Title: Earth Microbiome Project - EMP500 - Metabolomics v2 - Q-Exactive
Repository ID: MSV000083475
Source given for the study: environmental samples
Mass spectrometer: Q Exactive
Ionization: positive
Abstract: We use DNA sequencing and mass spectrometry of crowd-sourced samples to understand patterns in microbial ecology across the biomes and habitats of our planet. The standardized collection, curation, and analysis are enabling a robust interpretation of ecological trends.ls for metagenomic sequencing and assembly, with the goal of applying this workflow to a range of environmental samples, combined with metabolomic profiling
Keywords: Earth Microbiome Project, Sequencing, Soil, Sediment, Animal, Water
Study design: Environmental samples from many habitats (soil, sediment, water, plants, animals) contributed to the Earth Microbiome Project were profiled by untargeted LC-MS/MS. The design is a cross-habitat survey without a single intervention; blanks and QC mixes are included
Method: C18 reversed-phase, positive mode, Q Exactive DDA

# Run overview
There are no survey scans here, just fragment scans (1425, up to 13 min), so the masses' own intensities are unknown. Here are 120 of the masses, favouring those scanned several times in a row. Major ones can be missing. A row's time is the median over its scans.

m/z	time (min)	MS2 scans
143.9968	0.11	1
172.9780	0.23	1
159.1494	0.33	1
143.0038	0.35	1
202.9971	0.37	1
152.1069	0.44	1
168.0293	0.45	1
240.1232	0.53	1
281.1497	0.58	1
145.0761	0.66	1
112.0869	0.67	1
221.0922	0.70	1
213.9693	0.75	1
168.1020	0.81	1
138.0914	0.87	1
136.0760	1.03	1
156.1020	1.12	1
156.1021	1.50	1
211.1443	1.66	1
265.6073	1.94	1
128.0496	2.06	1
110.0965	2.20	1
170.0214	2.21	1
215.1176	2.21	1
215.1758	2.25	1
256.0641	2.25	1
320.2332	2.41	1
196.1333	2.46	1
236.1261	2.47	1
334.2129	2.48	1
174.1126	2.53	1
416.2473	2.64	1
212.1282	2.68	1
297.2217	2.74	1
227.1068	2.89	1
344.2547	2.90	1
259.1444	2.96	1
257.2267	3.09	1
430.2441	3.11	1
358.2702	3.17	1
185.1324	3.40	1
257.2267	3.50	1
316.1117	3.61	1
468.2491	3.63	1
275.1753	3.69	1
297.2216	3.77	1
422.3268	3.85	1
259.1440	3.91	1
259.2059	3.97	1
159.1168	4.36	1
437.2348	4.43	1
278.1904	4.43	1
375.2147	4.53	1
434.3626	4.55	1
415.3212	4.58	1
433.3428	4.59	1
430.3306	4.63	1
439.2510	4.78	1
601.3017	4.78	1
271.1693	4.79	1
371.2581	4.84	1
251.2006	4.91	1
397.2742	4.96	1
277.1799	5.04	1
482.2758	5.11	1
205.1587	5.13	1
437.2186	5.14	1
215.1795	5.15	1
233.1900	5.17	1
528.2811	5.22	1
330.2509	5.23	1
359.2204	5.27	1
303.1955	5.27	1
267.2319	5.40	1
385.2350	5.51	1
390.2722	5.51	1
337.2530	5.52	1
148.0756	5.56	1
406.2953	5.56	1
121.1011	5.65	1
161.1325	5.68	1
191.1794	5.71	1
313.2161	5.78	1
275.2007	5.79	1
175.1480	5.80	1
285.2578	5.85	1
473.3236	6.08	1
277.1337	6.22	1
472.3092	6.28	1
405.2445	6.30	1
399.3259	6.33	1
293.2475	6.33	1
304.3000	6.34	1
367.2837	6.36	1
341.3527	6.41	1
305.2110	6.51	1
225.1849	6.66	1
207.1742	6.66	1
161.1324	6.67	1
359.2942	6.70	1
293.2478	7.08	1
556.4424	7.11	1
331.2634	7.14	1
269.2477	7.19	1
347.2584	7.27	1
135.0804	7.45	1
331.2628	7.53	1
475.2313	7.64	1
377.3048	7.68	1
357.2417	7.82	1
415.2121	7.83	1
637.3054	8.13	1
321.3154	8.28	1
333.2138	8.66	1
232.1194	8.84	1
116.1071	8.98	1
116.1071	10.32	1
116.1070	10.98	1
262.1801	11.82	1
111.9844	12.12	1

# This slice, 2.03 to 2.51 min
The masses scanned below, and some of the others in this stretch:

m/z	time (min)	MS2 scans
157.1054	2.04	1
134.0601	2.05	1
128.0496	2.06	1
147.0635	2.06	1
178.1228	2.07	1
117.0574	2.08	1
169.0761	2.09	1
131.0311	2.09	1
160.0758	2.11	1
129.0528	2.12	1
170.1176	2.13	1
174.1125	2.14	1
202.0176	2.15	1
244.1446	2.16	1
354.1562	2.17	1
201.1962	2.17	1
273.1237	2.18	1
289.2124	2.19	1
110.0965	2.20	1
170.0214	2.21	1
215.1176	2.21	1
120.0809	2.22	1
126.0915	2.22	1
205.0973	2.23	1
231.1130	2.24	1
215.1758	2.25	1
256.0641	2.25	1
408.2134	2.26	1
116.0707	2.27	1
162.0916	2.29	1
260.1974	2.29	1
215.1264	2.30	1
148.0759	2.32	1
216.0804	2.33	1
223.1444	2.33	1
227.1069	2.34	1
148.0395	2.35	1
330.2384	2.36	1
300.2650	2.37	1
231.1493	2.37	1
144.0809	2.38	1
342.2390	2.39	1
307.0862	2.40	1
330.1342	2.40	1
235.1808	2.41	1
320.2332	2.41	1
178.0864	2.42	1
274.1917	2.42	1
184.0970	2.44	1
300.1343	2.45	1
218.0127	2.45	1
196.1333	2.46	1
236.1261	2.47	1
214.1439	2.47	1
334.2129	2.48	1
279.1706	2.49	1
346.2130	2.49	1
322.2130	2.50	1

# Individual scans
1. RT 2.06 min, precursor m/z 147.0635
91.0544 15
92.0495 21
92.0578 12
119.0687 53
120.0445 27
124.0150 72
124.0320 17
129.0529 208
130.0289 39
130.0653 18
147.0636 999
Ion formula probably C9H8NO+. What was isolated is the M+1 isotope of that ion.

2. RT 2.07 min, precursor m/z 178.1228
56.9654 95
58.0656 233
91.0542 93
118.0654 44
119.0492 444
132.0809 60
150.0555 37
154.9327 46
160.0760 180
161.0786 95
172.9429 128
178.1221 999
Composition C11H16NO+; not identified further.
Possible structures for C11H16NO [M]+ (probability): (2-formylphenyl)methyl-trimethylazanium, C[N+](C)(C)Cc1ccccc1C=O 0.40; trimethyl(phenacyl)azanium, C[N+](C)(C)CC(=O)c1ccccc1 0.23; none of these 0.37
Fragment ions: 178.1221 precursor; 132.0809 C9H10N+ (C2H6O lost); 119.0492 C8H7O+ (C3H9N lost); 118.0654 C8H8N+ (C3H8O lost); 91.0542 C7H7+ (C4H9NO lost); 58.0656 C3H8N+ (C8H8O lost)

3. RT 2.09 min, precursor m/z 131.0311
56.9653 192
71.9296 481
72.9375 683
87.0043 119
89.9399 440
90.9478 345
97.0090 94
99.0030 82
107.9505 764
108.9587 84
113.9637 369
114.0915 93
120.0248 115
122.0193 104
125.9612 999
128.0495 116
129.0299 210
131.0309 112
Not annotated.

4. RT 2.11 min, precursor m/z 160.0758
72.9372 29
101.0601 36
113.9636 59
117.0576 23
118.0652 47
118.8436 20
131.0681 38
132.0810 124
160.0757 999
Composition C10H10NO+; not identified further. Possibly formed in the source.
Fragment ions: 160.0757 precursor; 132.0810 C9H10N+ (CO lost); 118.0652 C8H8N+ (C2H2O lost); 117.0576 C8H7N+•

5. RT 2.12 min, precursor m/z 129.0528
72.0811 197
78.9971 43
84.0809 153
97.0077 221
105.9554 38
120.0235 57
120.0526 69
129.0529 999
Unknown.

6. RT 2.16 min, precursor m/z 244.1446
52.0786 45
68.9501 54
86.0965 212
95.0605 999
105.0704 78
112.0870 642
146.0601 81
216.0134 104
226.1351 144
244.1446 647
C14H18N3O+; most likely C14H17N3O as [M+H]+. No structure assigned.
Fragment ions: 244.1446 precursor; 146.0601 C9H8NO+ (C5H10N2 lost); 112.0870 C5H10N3+ (C9H8O lost); 105.0704 C8H9+ (C6H9N3O lost); 95.0605 C5H7N2+ (C9H11NO lost); 86.0965 C5H12N+ (C9H6N2O lost)

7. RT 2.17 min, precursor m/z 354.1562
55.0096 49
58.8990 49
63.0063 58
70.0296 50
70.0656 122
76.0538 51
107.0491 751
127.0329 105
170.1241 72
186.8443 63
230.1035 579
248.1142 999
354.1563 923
Low-mass fragments fit 107.0491 C7H7O+, 70.0656 C4H8N+.

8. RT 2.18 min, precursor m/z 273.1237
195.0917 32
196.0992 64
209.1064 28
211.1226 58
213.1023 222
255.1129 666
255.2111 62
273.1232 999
C15H17N2O3+; most likely C15H16N2O3 as [M+H]+. No structure assigned.
Fragment ions: 273.1232 precursor; 255.1129 C15H15N2O2+ (H2O lost); 213.1023 C13H13N2O+ (C2H4O2 lost); 211.1226 C14H15N2+ (CH2O3 lost); 195.0917 C13H11N2+ (C2H6O3 lost)

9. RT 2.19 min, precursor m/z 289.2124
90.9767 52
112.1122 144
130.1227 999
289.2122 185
C14H29N2O4+; most likely C14H28N2O4 as [M+H]+. No structure assigned.
Fragment ions: 289.2122 precursor; 130.1227 C7H16NO+ (C7H13NO3 lost); 112.1122 C7H14N+ (C7H15NO4 lost)

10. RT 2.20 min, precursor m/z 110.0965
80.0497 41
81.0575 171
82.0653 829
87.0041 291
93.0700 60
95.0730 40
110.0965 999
C7H12N+; most likely C7H11N as [M+H]+. No structure assigned.
Fragment ions: 110.0965 precursor; 93.0700 C7H9+ (NH3 lost); 82.0653 C5H8N+ (C2H4 lost); 80.0497 C5H6N+ (C2H6 lost)

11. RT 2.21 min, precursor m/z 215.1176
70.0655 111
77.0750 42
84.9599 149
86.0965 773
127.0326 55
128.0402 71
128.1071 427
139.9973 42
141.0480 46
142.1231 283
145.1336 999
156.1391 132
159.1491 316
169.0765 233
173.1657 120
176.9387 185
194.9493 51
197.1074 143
Precursor loses H2O to 197.1074, C2H6O to 169.0765. Low-mass fragments fit 169.0765 C11H9N2+, 142.1231 C8H16NO+, 86.0965 C5H12N+, 70.0655 C4H8N+.

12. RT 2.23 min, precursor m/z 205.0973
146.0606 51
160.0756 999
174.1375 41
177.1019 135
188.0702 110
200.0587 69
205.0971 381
C11H13N2O2+; most likely C11H12N2O2 as [M+H]+. No structure assigned.
Fragment ions: 205.0971 precursor; 188.0702 C11H10NO2+ (NH3 lost); 177.1019 C10H13N2O+ (CO lost); 160.0756 C10H10NO+ (CH3NO lost); 146.0606 C9H8NO+ (C2H5NO lost)

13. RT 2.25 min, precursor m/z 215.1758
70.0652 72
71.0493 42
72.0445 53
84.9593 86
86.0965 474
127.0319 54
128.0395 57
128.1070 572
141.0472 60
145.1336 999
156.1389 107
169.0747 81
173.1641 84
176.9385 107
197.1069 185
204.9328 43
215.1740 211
C11H23N2O2+; most likely C11H22N2O2 as [M+H]+. No structure assigned. Likely class: Carboxylic acids and derivatives.
Possible structures for C11H22N2O2 [M+H]+ (probability): CCCC(=O)NCCCCCNC(C)=O (in silico) 0.20; none of these 0.80
Fragment ions: 215.1740 precursor; 173.1641 C9H21N2O+ (C2H2O lost); 156.1389 C9H18NO+ (C2H5NO lost); 145.1336 C7H17N2O+ (C4H6O lost); 128.1070 C7H14NO+ (C4H9NO lost); 86.0965 C5H12N+ (C6H11NO2 lost); 72.0445 C3H6NO+ (C8H17NO lost); 71.0493 C4H7O+ (C7H16N2O lost); 70.0652 C4H8N+ (C7H15NO2 lost)

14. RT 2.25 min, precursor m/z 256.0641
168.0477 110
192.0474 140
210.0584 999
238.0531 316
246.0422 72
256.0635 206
C11H14NO4S+; most likely C11H13NO4S as [M+H]+. No structure assigned.
Fragment ions: 256.0635 precursor; 238.0531 C11H12NO3S+ (H2O lost); 210.0584 C10H12NO2S+ (CH2O2 lost); 192.0474 C10H10NOS+ (CH2O2 + H2O lost); 168.0477 C8H10NOS+ (C3H4O3 lost)

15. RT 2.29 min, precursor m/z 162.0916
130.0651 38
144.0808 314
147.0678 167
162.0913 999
C10H12NO+; most likely C10H11NO as [M+H]+. No structure assigned.
Fragment ions: 162.0913 precursor; 147.0678 C9H9NO+•; 144.0808 C10H10N+ (H2O lost); 130.0651 C9H8N+ (CH4O lost)

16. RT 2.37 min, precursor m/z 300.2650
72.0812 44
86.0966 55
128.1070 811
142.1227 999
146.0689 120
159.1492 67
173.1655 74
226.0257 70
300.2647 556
Composition C16H34N3O2+; not identified further.
Fragment ions: 300.2647 precursor; 173.1655 C9H21N2O+ (C7H13NO lost); 159.1492 C8H19N2O+ (C8H15NO lost); 142.1227 C8H16NO+ (C8H18N2O lost); 128.1070 C7H14NO+ (C9H20N2O lost); 86.0966 C5H12N+; 72.0812 C4H10N+

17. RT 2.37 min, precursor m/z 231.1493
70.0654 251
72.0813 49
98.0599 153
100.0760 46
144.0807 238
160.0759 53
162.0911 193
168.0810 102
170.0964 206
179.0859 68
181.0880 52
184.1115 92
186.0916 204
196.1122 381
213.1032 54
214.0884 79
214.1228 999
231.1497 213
C14H19N2O+; most likely C14H18N2O as [M+H]+. No structure assigned.
Fragment ions: 231.1497 precursor; 214.1228 C14H16NO+ (NH3 lost); 196.1122 C14H14N+ (H2O + NH3 lost); 186.0916 C12H12NO+ (C2H7N lost); 184.1115 C13H14N+ (CH5NO lost); 170.0964 C12H12N+ (C2H7NO lost); 168.0810 C12H10N+; 162.0911 C10H12NO+ (C4H7N lost); 160.0759 C10H10NO+ (C4H9N lost); 144.0807 C10H10N+ (C4H9NO lost); 100.0760 C5H10NO+ (C9H9N lost); 98.0599 C5H8NO+ (C9H11N lost); 72.0813 C4H10N+ (C10H9NO lost); 70.0654 C4H8N+ (C10H11NO lost)

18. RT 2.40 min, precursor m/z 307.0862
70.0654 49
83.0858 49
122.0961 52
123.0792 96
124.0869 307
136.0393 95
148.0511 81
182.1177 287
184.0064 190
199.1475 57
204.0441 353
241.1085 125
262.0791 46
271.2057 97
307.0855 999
C13H15N4O3S+; most likely C13H14N4O3S as [M+H]+. No structure assigned. Likely class: Benzene and substituted derivatives.
Possible structures for C13H14N4O3S [M+H]+ (probability): Cc1cc(C)nc(NS(=O)(=O)c2ccc(NC=O)cc2)n1 0.45; formylsulfamethin, Cc1cc(NS(=O)(=O)c2ccc(NC=O)cc2)nc(C)n1 0.11; C=Nc1ccc(S(=O)(=O)Nc2nc(C)cc(C)n2)cc1O (in silico) 0.03; none of these 0.41
Fragment ions: 307.0855 precursor; 241.1085 C13H13N4O+ (H2O2S lost); 204.0441 C6H10N3O3S+ (C7H5N lost); 184.0064 C7H6NO3S+ (C6H9N3 lost); 148.0511 C7H6N3O+ (C6H9NO2S lost); 136.0393 C7H6NO2+ (C6H9N3OS lost); 124.0869 C6H10N3+ (C7H5NO3S lost); 123.0792 C6H9N3+•; 122.0961 C8H12N+ (C5H3N3O3S lost); 83.0858 C6H11+; 70.0654 C4H8N+

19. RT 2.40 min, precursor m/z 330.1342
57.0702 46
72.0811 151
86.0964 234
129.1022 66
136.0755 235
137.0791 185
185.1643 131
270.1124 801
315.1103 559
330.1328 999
Ion formula probably C18H20NO5+. A better scan would help confirm this.
Fragment ions: 330.1328 precursor; 315.1103 C17H17NO5+•; 270.1124 C16H16NO3+ (C2H4O2 lost); 136.0755 C8H10NO+ (C10H10O4 lost); 86.0964 C5H12N+; 72.0811 C4H10N+; 57.0702 C4H9+

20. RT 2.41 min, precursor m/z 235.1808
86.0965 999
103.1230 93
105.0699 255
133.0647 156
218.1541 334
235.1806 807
C14H23N2O+; most likely C14H22N2O as [M+H]+. No structure assigned.
Possible structures for C14H22N2O [M+H]+ (probability): N-(5-aminopentyl)-3-phenylpropanamide, NCCCCCNC(=O)CCc1ccccc1 (in silico) 0.13; N-(5-aminopentyl)-2-(4-methylphenyl)acetamide, Cc1ccc(CC(=O)NCCCCCN)cc1 0.04; none of these 0.83
Fragment ions: 235.1806 precursor; 218.1541 C14H20NO+ (NH3 lost); 133.0647 C9H9O+ (C5H14N2 lost); 105.0699 C8H9+ (C6H14N2O lost); 103.1230 C5H15N2+ (C9H8O lost); 86.0965 C5H12N+ (C9H11NO lost)

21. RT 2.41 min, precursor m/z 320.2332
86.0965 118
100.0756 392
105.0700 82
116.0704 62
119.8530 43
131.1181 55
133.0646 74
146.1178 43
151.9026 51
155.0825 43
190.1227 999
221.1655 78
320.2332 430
Ion formula probably C18H30N3O2+.
Fragment ions: 320.2332 precursor; 221.1655 C13H21N2O+ (C5H9NO lost); 190.1227 C12H16NO+ (C6H14N2O lost); 155.0825 C7H11N2O2+ (C11H19N lost); 146.1178 C7H16NO2+ (C11H14N2 lost); 133.0646 C9H9O+ (C9H21N3O lost); 131.1181 C6H15N2O+ (C12H15NO lost); 116.0704 C5H10NO2+; 105.0700 C8H9+; 100.0756 C5H10NO+; 86.0965 C5H12N+

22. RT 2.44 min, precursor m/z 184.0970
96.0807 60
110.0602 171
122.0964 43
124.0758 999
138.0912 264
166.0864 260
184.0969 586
C9H14NO3+; most likely C9H13NO3 as [M+H]+. No structure assigned.
Possible structures for C9H13NO3 [M+H]+ (probability): CC1(C)OC(=O)C2C(=O)NCCC21 0.07; O=C(O)CC12CCCN1C(=O)CC2 (in silico) 0.04; none of these 0.89
Fragment ions: 184.0969 precursor; 166.0864 C9H12NO2+ (H2O lost); 138.0912 C8H12NO+ (CH2O2 lost); 124.0758 C7H10NO+ (C2H4O2 lost); 122.0964 C8H12N+ (CH2O3 lost); 110.0602 C6H8NO+ (C3H6O2 lost); 96.0807 C6H10N+ (C3H4O3 lost)

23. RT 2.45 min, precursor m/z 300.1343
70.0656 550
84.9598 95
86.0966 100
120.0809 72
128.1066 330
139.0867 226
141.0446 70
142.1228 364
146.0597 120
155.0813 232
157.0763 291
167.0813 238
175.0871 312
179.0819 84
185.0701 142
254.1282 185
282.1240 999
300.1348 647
Tentatively O=C1C2CC3(O)c4ccccc4NC3N2C(=O)C2CCCN12 or a related isomer (C16H17N3O3, [M+H]+).
Fragment ions: 300.1348 precursor; 282.1240 C16H16N3O2+ (H2O lost); 254.1282 C15H16N3O+ (CH2O2 lost); 185.0701 C11H9N2O+ (C5H9NO2 lost); 179.0819 C9H11N2O2+ (C7H7NO lost); 175.0871 C10H11N2O+ (C6H7NO2 lost); 167.0813 C8H11N2O2+ (C8H7NO lost); 157.0763 C10H9N2+ (C6H9NO3 lost); 155.0813 C7H11N2O2+ (C9H7NO lost); 146.0597 C9H8NO+ (C7H10N2O2 lost); 141.0446 C9H5N2+ (C7H13NO3 lost); 139.0867 C7H11N2O+ (C9H7NO2 lost); 120.0809 C8H10N+ (C8H8N2O3 lost); 86.0966 C5H12N+; 70.0656 C4H8N+

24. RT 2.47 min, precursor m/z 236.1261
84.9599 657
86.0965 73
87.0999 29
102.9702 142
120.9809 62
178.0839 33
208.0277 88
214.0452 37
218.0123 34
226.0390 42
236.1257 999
Ion formula probably C11H19NNaO3+. This ion alone may not settle the call.

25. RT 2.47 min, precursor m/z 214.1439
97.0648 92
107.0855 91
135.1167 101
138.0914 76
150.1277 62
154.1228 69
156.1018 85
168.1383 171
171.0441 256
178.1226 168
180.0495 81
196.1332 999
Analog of Loliolide (CC1(C)CC(O)CC2(C)OC(=O)C=C12); mass difference +17.0265, +H3N. Ion formula C11H20NO3+. The link is tentative.
Fragment ions: 196.1332 C11H18NO2+ (H2O lost); 178.1226 C11H16NO+ (2 H2O lost); 168.1383 C10H18NO+ (CH2O2 lost); 154.1228 C9H16NO+ (C2H4O2 lost); 150.1277 C10H16N+ (CH2O2 + H2O lost); 138.0914 C8H12NO+ (C3H8O2 lost); 107.0855 C8H11+ (C3H9NO3 lost)

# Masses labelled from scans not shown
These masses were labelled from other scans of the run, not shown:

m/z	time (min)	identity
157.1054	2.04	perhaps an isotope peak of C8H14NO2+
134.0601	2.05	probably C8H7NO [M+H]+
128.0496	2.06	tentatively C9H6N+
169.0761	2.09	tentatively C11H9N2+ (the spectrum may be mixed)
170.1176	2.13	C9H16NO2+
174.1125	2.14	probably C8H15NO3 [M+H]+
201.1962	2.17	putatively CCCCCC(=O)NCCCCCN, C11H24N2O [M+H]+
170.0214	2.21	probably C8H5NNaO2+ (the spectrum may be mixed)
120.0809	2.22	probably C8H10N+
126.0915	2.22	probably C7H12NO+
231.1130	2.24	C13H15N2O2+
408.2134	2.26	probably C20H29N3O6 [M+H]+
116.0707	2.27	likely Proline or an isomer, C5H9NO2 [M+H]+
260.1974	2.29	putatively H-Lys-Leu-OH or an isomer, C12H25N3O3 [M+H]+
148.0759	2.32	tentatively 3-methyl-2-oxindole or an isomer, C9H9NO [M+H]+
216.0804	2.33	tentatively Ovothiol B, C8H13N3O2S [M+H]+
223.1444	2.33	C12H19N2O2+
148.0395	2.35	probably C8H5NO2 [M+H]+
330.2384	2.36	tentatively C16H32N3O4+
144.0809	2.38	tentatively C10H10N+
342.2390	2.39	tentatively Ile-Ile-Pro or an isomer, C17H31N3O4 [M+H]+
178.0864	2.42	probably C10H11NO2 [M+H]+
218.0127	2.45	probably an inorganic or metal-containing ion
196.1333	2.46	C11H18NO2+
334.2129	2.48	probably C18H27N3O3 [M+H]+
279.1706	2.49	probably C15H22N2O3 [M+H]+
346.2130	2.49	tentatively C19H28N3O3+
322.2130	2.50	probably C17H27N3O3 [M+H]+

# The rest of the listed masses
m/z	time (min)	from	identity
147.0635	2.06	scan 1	perhaps an isotope peak of C9H8NO+
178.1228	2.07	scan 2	C11H16NO+
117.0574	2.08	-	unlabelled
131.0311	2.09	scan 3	unlabelled
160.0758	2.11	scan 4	C10H10NO+
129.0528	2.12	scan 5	unlabelled
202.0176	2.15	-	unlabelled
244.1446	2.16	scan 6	probably C14H17N3O [M+H]+
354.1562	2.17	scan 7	unlabelled
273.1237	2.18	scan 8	probably C15H16N2O3 [M+H]+
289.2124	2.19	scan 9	probably C14H28N2O4 [M+H]+
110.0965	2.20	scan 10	probably C7H11N [M+H]+
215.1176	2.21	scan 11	unlabelled
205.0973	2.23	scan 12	probably C11H12N2O2 [M+H]+
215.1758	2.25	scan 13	probably C11H22N2O2 [M+H]+
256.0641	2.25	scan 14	probably C11H13NO4S [M+H]+
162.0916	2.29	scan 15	probably C10H11NO [M+H]+
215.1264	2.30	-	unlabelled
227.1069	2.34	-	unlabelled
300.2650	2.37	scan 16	C16H34N3O2+
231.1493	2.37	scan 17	probably C14H18N2O [M+H]+
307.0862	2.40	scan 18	probably C13H14N4O3S [M+H]+
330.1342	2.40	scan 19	tentatively C18H20NO5+
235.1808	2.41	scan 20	probably C14H22N2O [M+H]+
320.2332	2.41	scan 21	tentatively C18H30N3O2+
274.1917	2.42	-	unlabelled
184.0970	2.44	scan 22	probably C9H13NO3 [M+H]+
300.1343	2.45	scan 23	tentatively O=C1C2CC3(O)c4ccccc4NC3N2C(=O)C2CCCN12 or an isomer, C16H17N3O3 [M+H]+
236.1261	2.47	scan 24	tentatively C11H19NNaO3+
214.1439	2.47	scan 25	C11H20NO3+